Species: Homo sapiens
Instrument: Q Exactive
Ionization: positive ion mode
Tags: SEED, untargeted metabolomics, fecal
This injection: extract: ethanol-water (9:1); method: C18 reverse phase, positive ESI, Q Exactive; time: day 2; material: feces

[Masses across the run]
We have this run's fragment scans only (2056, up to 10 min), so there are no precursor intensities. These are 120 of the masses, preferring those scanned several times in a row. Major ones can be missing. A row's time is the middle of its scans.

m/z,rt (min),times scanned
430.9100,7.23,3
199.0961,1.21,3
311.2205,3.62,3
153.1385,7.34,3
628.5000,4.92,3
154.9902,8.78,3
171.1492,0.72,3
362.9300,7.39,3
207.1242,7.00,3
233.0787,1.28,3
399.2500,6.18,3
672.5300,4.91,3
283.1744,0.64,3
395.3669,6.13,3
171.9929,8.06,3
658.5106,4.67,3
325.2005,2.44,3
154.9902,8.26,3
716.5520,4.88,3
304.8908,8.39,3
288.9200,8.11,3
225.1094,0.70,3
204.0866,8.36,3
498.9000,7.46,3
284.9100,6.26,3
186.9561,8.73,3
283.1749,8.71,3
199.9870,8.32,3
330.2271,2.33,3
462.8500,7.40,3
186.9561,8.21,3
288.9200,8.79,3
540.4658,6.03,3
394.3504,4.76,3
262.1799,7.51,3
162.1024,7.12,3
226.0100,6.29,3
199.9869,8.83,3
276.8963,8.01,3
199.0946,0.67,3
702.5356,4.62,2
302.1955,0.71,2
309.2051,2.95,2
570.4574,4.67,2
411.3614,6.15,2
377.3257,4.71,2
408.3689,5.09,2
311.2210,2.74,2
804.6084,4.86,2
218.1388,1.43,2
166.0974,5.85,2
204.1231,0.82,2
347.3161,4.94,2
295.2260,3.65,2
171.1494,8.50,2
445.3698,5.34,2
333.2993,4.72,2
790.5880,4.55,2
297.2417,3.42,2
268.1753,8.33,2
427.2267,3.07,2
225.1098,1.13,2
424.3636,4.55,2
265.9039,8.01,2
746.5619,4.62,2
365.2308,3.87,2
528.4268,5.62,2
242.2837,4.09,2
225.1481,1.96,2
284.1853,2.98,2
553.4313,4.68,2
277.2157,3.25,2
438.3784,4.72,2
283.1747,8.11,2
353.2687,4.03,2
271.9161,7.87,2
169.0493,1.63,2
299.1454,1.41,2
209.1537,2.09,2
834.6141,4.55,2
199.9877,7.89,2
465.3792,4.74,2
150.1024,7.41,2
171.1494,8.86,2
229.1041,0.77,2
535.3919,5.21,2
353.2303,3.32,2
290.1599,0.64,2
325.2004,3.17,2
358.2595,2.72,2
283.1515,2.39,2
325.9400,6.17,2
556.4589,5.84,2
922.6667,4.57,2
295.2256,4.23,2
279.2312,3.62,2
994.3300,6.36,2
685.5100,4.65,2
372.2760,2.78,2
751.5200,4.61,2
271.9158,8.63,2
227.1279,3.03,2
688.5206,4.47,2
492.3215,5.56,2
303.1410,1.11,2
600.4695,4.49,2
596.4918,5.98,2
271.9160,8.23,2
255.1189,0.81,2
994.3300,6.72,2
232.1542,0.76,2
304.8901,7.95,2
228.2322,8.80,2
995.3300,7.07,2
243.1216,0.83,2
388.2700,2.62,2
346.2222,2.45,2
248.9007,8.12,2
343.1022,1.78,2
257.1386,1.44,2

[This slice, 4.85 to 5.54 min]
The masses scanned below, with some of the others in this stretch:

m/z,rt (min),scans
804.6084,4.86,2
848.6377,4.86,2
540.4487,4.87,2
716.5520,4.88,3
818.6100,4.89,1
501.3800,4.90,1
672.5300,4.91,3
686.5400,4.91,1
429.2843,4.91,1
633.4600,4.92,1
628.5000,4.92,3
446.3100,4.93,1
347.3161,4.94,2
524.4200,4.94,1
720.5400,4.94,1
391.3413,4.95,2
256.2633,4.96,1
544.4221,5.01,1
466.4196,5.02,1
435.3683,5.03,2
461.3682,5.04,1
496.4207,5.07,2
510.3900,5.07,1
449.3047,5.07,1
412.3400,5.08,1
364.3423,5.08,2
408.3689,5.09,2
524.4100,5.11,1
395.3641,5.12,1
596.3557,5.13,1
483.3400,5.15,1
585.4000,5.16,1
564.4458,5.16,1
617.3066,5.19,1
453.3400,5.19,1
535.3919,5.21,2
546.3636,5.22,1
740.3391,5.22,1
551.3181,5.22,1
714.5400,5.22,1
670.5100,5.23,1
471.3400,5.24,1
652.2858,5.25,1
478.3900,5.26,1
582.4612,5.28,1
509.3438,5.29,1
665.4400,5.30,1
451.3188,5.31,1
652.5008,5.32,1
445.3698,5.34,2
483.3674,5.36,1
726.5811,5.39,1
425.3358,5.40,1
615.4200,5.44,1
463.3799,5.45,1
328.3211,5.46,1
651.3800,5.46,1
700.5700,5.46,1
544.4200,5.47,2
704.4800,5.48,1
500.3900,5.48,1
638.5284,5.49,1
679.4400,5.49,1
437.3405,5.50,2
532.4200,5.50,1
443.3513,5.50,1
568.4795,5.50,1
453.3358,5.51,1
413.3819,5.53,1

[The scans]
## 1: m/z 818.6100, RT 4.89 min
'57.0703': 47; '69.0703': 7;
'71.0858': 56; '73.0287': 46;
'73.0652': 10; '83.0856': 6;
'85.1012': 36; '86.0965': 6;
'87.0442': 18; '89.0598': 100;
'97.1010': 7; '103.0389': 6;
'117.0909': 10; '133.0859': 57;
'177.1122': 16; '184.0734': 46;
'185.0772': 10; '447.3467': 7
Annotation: Small ions: 89.0598 C4H9O2+, 85.1012 C6H13+, 73.0287 C3H5O2+, 71.0858 C5H11+, 57.0703 C4H9+. Possible markers: 89.0598 (polyethylene glycol unit). Formula: undetermined. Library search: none.

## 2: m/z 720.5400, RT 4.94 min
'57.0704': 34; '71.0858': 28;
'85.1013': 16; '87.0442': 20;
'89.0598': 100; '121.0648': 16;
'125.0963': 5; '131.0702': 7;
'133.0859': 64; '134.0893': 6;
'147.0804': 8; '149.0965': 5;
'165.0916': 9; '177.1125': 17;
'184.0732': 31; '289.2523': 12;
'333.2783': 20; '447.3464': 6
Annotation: Small ions: 89.0598 C4H9O2+, 87.0442 C4H7O2+, 85.1013 C6H13+, 71.0858 C5H11+, 57.0704 C4H9+. Possible markers: 89.0598 (polyethylene glycol unit). Formula: undetermined. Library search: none.

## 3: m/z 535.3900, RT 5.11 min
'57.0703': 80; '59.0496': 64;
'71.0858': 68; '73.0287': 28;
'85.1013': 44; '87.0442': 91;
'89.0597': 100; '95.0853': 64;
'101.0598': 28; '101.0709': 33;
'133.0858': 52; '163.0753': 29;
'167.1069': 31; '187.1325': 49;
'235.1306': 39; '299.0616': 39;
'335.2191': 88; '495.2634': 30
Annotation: Small ions: 89.0597 C4H9O2+, 87.0442 C4H7O2+, 71.0858 C5H11+, 59.0496 C3H7O+, 57.0703 C4H9+. Possible markers: 89.0597 (polyethylene glycol unit). Formula: undetermined. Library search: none.

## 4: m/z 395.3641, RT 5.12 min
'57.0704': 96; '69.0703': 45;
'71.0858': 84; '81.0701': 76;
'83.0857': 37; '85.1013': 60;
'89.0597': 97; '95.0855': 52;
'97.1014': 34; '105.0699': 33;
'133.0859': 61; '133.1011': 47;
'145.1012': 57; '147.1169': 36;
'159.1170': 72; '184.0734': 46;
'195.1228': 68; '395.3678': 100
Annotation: Small ions: 159.1170 C12H15+, 89.0597 C4H9O2+, 81.0701 C6H9+, 71.0858 C5H11+, 57.0704 C4H9+. Possible markers: 89.0597 (polyethylene glycol unit). Formula: undetermined. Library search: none. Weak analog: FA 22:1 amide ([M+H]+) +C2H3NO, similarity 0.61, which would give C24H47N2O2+.

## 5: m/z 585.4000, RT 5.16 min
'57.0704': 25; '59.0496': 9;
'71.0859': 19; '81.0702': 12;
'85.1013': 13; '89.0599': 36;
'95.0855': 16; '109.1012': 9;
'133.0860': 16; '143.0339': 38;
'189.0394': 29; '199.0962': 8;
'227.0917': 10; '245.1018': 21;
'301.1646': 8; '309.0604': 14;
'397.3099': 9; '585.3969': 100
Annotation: Small ions: 95.0855 C7H11+, 89.0599 C4H9O2+, 85.1013 C6H13+, 71.0859 C5H11+, 57.0704 C4H9+. Possible markers: 89.0599 (polyethylene glycol unit). Formula: undetermined. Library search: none.

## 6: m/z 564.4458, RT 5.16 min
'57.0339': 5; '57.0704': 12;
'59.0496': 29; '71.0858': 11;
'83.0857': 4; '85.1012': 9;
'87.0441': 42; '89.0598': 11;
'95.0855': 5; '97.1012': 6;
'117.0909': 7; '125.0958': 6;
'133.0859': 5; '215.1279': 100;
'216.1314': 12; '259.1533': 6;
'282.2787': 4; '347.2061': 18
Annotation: C30H62NO8+; most likely C30H58O8 as [M+NH4]+. No structure assigned. (p = 0.76)

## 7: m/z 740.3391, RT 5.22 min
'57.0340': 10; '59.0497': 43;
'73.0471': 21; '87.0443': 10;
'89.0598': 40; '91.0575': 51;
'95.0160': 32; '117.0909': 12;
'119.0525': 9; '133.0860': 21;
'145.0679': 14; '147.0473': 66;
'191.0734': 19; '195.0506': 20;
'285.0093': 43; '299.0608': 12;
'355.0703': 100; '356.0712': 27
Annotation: Small ions: 89.0598 C4H9O2+, 87.0443 C4H7O2+, 59.0497 C3H7O+, 57.0340 C3H5O+. Possible markers: 89.0598 (polyethylene glycol unit). Formula: undetermined. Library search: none.

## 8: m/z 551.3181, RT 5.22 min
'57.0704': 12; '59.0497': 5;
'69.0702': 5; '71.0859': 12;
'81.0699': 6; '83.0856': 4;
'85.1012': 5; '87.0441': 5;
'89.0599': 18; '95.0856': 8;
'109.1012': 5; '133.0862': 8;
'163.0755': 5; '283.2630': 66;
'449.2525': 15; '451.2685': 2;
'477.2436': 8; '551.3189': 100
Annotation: C28H48NaO9+; most likely C28H48O9 as [M+Na]+. No structure assigned. (p = 0.74)

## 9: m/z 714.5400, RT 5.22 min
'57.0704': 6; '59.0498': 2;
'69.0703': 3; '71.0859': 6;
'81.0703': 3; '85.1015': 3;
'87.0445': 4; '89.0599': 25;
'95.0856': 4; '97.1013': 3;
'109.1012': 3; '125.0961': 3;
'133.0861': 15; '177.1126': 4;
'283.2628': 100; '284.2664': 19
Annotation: Best ion formula, uncertain: C36H76NO12+. A better scan would help confirm this. (p = 0.73).
Structure candidates for C36H72O12 [M+NH4]+, most likely first: 0.45 CCCCCCCCCCCCCCCC(=O)OCCOCCOCCOCCOCCOCCOCCOCCOCCOCCO; 0.55 none of these

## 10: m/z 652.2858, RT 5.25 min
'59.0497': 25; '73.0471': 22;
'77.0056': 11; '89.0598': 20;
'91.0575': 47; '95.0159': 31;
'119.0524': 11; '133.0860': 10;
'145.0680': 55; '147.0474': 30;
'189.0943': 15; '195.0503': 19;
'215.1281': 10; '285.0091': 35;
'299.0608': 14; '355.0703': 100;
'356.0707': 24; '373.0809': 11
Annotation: Small ions: 89.0598 C4H9O2+, 59.0497 C3H7O+. Possible markers: 89.0598 (polyethylene glycol unit). Formula: undetermined. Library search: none.

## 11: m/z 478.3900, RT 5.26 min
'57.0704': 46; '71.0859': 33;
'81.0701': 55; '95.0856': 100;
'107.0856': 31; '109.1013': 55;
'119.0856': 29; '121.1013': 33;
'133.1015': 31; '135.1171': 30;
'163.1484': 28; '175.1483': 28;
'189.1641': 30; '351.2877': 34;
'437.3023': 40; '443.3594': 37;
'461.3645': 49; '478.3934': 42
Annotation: Precursor loses NH3 to 461.3645. Best ion formula, uncertain: C29H52NO4+. A better scan would help confirm this. (p = 0.77)

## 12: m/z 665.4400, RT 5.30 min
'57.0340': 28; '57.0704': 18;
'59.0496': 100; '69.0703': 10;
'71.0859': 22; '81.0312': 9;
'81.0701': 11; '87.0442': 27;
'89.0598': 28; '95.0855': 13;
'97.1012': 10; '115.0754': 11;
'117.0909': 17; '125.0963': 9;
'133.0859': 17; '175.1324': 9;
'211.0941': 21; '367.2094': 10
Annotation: Best ion formula, uncertain: C32H67NaO10P+. Another ion of the same compound would help confirm this. (p = 0.61)

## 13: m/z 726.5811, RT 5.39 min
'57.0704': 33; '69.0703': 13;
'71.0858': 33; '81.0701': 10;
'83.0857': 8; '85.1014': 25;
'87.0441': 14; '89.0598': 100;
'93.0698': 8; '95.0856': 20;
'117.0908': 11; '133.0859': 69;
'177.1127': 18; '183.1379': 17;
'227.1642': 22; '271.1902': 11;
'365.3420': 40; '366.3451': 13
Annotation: Small ions: 95.0856 C7H11+, 89.0598 C4H9O2+, 85.1014 C6H13+, 71.0858 C5H11+, 57.0704 C4H9+. Possible markers: 89.0598 (polyethylene glycol unit). Formula: undetermined. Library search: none.

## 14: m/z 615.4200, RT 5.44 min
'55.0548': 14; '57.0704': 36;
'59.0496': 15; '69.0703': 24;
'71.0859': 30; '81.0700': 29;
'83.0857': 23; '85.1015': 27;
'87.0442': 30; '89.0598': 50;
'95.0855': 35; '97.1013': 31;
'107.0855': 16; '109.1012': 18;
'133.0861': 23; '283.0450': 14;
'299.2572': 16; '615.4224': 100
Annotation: Best ion formula, uncertain: C35H60NaO7+. A better scan would help confirm this. (p = 0.68)

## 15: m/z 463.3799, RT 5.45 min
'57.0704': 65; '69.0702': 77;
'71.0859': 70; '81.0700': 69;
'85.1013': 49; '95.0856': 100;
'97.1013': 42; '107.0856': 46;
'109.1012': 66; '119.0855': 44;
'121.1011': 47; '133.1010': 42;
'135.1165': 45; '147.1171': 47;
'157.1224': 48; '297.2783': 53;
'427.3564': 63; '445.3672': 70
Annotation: C29H51O4+; most likely C29H50O4 as [M+H]+. No structure assigned. A better scan would help confirm this. (p = 0.82).
Structure candidates for C29H50O4 [M+H]+, most likely first: 0.17 CCC(CCC(C)C1CCC2C3COC(=O)C4CC(O)C(O)CC4(C)C3CCC12C)C(C)C; 0.11 5alpha,6beta-dihydroxycholestan-3beta-yl acetate, CC(=O)OC1CCC2(C)C3CCC4(C)C(C(C)CCCC(C)C)CCC4C3CC(O)C2(O)C1; 0.04 CC(=O)C12OC(C)(CCCC(C)CCCC(C)CCCC(C)C)CCC1(O)C(=O)C(C)=C2C; 0.04 COC(=O)CC1CCC2C(CCC3(C)C(C(C)CCCC(C)C)CCC23)C1(C)CC(=O)OC; 0.03 CC(=O)OC1CC2C3CCC(C(C)CCCC(C)C)C3(C)CCC2C2(C)CCC(O)CC12O; 0.61 none of these

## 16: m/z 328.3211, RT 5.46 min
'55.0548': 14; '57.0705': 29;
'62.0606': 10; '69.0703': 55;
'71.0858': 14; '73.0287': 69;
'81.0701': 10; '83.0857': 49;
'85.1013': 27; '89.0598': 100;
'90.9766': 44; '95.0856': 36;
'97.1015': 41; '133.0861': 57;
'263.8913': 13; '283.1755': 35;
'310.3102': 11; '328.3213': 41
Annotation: Precursor loses H2O to 310.3102. C20H42NO2+; most likely C20H41NO2 as [M+H]+. No structure assigned. (p = 0.76)

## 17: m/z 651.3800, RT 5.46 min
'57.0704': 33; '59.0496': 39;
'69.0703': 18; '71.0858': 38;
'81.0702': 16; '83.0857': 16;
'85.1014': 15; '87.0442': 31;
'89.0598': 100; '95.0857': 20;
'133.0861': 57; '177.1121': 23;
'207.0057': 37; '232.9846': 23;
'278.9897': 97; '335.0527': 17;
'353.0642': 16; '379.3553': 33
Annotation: Small ions: 89.0598 C4H9O2+, 87.0442 C4H7O2+, 71.0858 C5H11+, 59.0496 C3H7O+, 57.0704 C4H9+. Possible markers: 89.0598 (polyethylene glycol unit). Formula: undetermined. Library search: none.

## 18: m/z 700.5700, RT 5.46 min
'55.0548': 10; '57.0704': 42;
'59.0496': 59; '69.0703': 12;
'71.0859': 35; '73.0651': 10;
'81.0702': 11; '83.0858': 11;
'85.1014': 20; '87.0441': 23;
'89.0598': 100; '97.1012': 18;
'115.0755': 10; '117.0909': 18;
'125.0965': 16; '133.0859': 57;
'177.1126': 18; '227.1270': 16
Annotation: Small ions: 89.0598 C4H9O2+, 87.0441 C4H7O2+, 71.0859 C5H11+, 59.0496 C3H7O+, 57.0704 C4H9+. Possible markers: 89.0598 (polyethylene glycol unit). Ranked ion formulas (unconfirmed): C40H78NO8+ 0.59. Top candidate: [M+H]+ of C40H77NO8. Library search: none.

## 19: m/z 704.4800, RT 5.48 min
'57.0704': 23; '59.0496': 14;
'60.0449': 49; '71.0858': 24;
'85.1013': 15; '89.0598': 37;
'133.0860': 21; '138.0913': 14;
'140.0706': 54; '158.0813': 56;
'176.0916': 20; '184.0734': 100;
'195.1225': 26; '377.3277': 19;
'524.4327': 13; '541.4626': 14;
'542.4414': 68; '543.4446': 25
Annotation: Small ions: 89.0598 C4H9O2+, 85.1013 C6H13+, 71.0858 C5H11+, 60.0449 C2H6NO+, 57.0704 C4H9+. Possible markers: 89.0598 (polyethylene glycol unit). Formula: undetermined. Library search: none.

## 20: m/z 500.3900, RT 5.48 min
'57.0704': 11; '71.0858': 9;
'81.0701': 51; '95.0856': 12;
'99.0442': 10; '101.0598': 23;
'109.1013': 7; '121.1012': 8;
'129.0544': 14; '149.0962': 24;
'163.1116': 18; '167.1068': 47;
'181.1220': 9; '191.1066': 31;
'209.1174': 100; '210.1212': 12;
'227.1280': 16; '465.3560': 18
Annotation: Small ions: 121.1012 C9H13+, 95.0856 C7H11+, 81.0701 C6H9+, 71.0858 C5H11+, 57.0704 C4H9+. Formula: undetermined. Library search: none.

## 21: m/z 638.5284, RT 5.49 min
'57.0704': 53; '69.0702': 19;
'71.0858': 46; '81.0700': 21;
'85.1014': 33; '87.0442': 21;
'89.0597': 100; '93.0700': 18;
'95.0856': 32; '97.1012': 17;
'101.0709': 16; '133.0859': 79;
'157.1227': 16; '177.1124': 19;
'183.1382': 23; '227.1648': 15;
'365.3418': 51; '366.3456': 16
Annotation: Small ions: 95.0856 C7H11+, 89.0597 C4H9O2+, 85.1014 C6H13+, 71.0858 C5H11+, 57.0704 C4H9+. Possible markers: 89.0597 (polyethylene glycol unit). Formula: undetermined. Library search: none.

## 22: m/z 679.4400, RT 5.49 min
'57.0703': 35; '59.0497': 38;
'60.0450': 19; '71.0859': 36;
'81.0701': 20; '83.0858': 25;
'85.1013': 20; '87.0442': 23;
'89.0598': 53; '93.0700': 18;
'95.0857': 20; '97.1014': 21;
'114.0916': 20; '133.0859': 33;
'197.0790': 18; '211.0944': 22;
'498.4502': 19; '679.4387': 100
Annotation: Best ion formula, uncertain: C36H64NaO10+.

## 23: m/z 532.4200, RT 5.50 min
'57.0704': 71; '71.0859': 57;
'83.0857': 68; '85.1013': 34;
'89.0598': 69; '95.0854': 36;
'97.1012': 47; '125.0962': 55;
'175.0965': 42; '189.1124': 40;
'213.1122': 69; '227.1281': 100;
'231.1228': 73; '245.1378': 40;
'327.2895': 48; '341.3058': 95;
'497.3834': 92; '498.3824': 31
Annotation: Precursor loses H2O + NH3 to 497.3834. Best ion formula, uncertain: C29H58NO7+. Another ion of the same compound would help confirm this. (p = 0.88)

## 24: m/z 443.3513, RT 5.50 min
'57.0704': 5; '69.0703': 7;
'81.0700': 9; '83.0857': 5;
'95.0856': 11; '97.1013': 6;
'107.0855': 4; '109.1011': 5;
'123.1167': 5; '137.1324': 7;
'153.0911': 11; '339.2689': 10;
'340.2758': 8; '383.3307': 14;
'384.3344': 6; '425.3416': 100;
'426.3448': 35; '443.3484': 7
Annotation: Precursor loses H2O to 425.3416, C2H4O2 to 383.3307. C29H47O3+; most likely C29H46O3 as [M+H]+. No structure assigned. (p = 0.82).
Structure candidates for C29H46O3 [M+H]+, most likely first: 0.24 7-Oxocholesteryl acetate, CC(=O)OC1CCC2(C)C(=CC(=O)C3C2CCC2(C)C(C(C)CCCC(C)C)CCC32)C1; 0.04 CC(=O)C1(O)CCC2(C)C(=CC(=O)C3C2CCC2(C)C(C(C)CCCC(C)C)CCC32)C1; 0.72 none of these

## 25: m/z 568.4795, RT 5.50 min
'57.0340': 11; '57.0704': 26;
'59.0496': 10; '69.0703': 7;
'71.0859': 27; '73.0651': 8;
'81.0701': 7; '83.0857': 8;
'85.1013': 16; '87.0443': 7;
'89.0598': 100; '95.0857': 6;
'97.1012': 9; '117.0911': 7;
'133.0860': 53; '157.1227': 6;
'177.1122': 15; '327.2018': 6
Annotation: Tentatively CCCCCCCCCCCCCCCCOCCOCCOCCOCCOCCOCCOCCO or a related isomer (C30H62O8, [M+NH4]+). (p = 0.64) Class: Organooxygen compounds.

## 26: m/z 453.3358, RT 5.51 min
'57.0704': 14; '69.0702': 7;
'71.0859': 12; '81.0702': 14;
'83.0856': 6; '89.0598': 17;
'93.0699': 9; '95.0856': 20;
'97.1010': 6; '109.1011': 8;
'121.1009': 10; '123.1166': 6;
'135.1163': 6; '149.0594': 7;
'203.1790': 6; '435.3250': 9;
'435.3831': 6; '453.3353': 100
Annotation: Precursor loses H2O to 435.3250. The ion is C30H45O3+. A better scan would help confirm this. (p = 0.98)

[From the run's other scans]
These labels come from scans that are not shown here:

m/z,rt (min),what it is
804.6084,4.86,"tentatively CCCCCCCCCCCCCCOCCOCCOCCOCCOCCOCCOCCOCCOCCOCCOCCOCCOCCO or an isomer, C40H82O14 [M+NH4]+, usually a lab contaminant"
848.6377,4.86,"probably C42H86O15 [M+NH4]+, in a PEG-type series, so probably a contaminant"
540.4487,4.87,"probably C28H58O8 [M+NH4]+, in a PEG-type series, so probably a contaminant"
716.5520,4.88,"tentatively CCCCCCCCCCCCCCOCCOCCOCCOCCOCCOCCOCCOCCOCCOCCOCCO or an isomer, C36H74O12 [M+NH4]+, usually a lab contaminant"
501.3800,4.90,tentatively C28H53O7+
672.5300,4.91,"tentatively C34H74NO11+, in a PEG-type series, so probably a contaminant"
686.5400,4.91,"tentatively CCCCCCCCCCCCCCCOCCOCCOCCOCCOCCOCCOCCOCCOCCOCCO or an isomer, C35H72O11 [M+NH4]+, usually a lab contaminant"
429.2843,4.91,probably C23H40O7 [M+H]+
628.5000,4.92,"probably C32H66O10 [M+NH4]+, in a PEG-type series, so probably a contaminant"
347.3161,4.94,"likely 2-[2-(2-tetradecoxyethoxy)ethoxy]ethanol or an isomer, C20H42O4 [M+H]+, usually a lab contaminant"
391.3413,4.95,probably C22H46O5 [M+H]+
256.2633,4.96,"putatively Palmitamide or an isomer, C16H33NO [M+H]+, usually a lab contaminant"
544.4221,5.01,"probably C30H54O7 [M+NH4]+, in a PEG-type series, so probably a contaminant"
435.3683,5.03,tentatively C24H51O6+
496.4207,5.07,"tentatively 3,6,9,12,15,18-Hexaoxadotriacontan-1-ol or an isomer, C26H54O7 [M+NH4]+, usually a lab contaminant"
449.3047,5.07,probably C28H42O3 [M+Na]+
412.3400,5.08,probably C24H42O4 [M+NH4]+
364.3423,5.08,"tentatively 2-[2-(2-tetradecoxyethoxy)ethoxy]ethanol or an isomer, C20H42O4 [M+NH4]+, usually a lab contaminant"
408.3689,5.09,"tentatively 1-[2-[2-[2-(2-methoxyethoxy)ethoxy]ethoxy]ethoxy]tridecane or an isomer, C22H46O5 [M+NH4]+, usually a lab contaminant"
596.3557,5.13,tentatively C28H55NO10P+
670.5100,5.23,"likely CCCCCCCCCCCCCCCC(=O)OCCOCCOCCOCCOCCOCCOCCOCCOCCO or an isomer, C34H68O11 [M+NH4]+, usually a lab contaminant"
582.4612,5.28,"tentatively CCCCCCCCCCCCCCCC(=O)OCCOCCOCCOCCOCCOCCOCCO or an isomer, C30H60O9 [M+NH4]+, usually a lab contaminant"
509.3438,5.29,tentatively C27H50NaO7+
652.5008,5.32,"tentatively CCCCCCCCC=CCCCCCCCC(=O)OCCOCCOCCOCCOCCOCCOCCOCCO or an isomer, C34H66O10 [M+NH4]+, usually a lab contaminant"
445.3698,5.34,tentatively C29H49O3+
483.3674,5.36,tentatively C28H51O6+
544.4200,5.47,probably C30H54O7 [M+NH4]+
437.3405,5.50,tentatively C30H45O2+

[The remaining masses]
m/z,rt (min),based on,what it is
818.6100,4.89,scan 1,not assigned
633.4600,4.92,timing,"probably [M+Na]+ of the molecule that gives 628.5000 (C32H66O10), in a PEG-type series, so probably a contaminant"
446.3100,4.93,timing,probably [M+NH4]+ of the molecule that gives 429.2843 (C23H40O7)
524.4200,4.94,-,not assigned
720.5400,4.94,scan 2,not assigned
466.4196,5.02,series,"probably a PEG-type polymer or detergent, one of a series with steps of C2H4O"
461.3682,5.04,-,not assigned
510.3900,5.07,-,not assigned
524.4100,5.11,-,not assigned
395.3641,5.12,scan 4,not assigned
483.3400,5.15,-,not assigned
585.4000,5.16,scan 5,not assigned
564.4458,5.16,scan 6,probably C30H58O8 [M+NH4]+
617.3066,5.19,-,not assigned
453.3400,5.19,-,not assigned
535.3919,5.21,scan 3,not assigned
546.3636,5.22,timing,probably [M+NH4]+ of the molecule that gives 551.3181 (C28H48O9)
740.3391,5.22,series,"probably a PEG-type polymer or detergent, one of a series with steps of C2H4O"
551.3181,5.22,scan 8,probably C28H48O9 [M+Na]+
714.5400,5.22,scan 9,tentatively C36H76NO12+
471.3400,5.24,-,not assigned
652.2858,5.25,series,"probably a PEG-type polymer or detergent, one of a series with steps of C2H4O"
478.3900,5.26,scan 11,tentatively C29H52NO4+
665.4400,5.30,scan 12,tentatively C32H67NaO10P+
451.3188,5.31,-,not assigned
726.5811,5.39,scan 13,not assigned
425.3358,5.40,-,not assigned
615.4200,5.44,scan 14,tentatively C35H60NaO7+
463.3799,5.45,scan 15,probably C29H50O4 [M+H]+
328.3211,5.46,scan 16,probably C20H41NO2 [M+H]+
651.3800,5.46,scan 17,not assigned
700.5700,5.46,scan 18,not assigned
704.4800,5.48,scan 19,not assigned
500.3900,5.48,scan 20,not assigned
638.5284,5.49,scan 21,not assigned
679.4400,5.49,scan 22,tentatively C36H64NaO10+
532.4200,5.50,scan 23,tentatively C29H58NO7+
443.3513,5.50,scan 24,probably C29H46O3 [M+H]+
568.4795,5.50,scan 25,"tentatively CCCCCCCCCCCCCCCCOCCOCCOCCOCCOCCOCCOCCO or an isomer, C30H62O8 [M+NH4]+, usually a lab contaminant"
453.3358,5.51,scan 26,probably C30H45O3+
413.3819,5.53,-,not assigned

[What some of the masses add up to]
- At 4.91 min, 2 masses probably come from one molecule, C23H40O7: 429.2843 [M+H]+ and 446.3100 [M+NH4]+.
- At 4.92 min, 2 masses probably come from one molecule, C32H66O10, in a PEG-type series, so probably a contaminant: 628.5000 [M+NH4]+ and 633.4600 [M+Na]+.
- At 5.22 min, 2 masses probably come from one molecule, C28H48O9: 551.3181 [M+Na]+ and 546.3636 [M+NH4]+.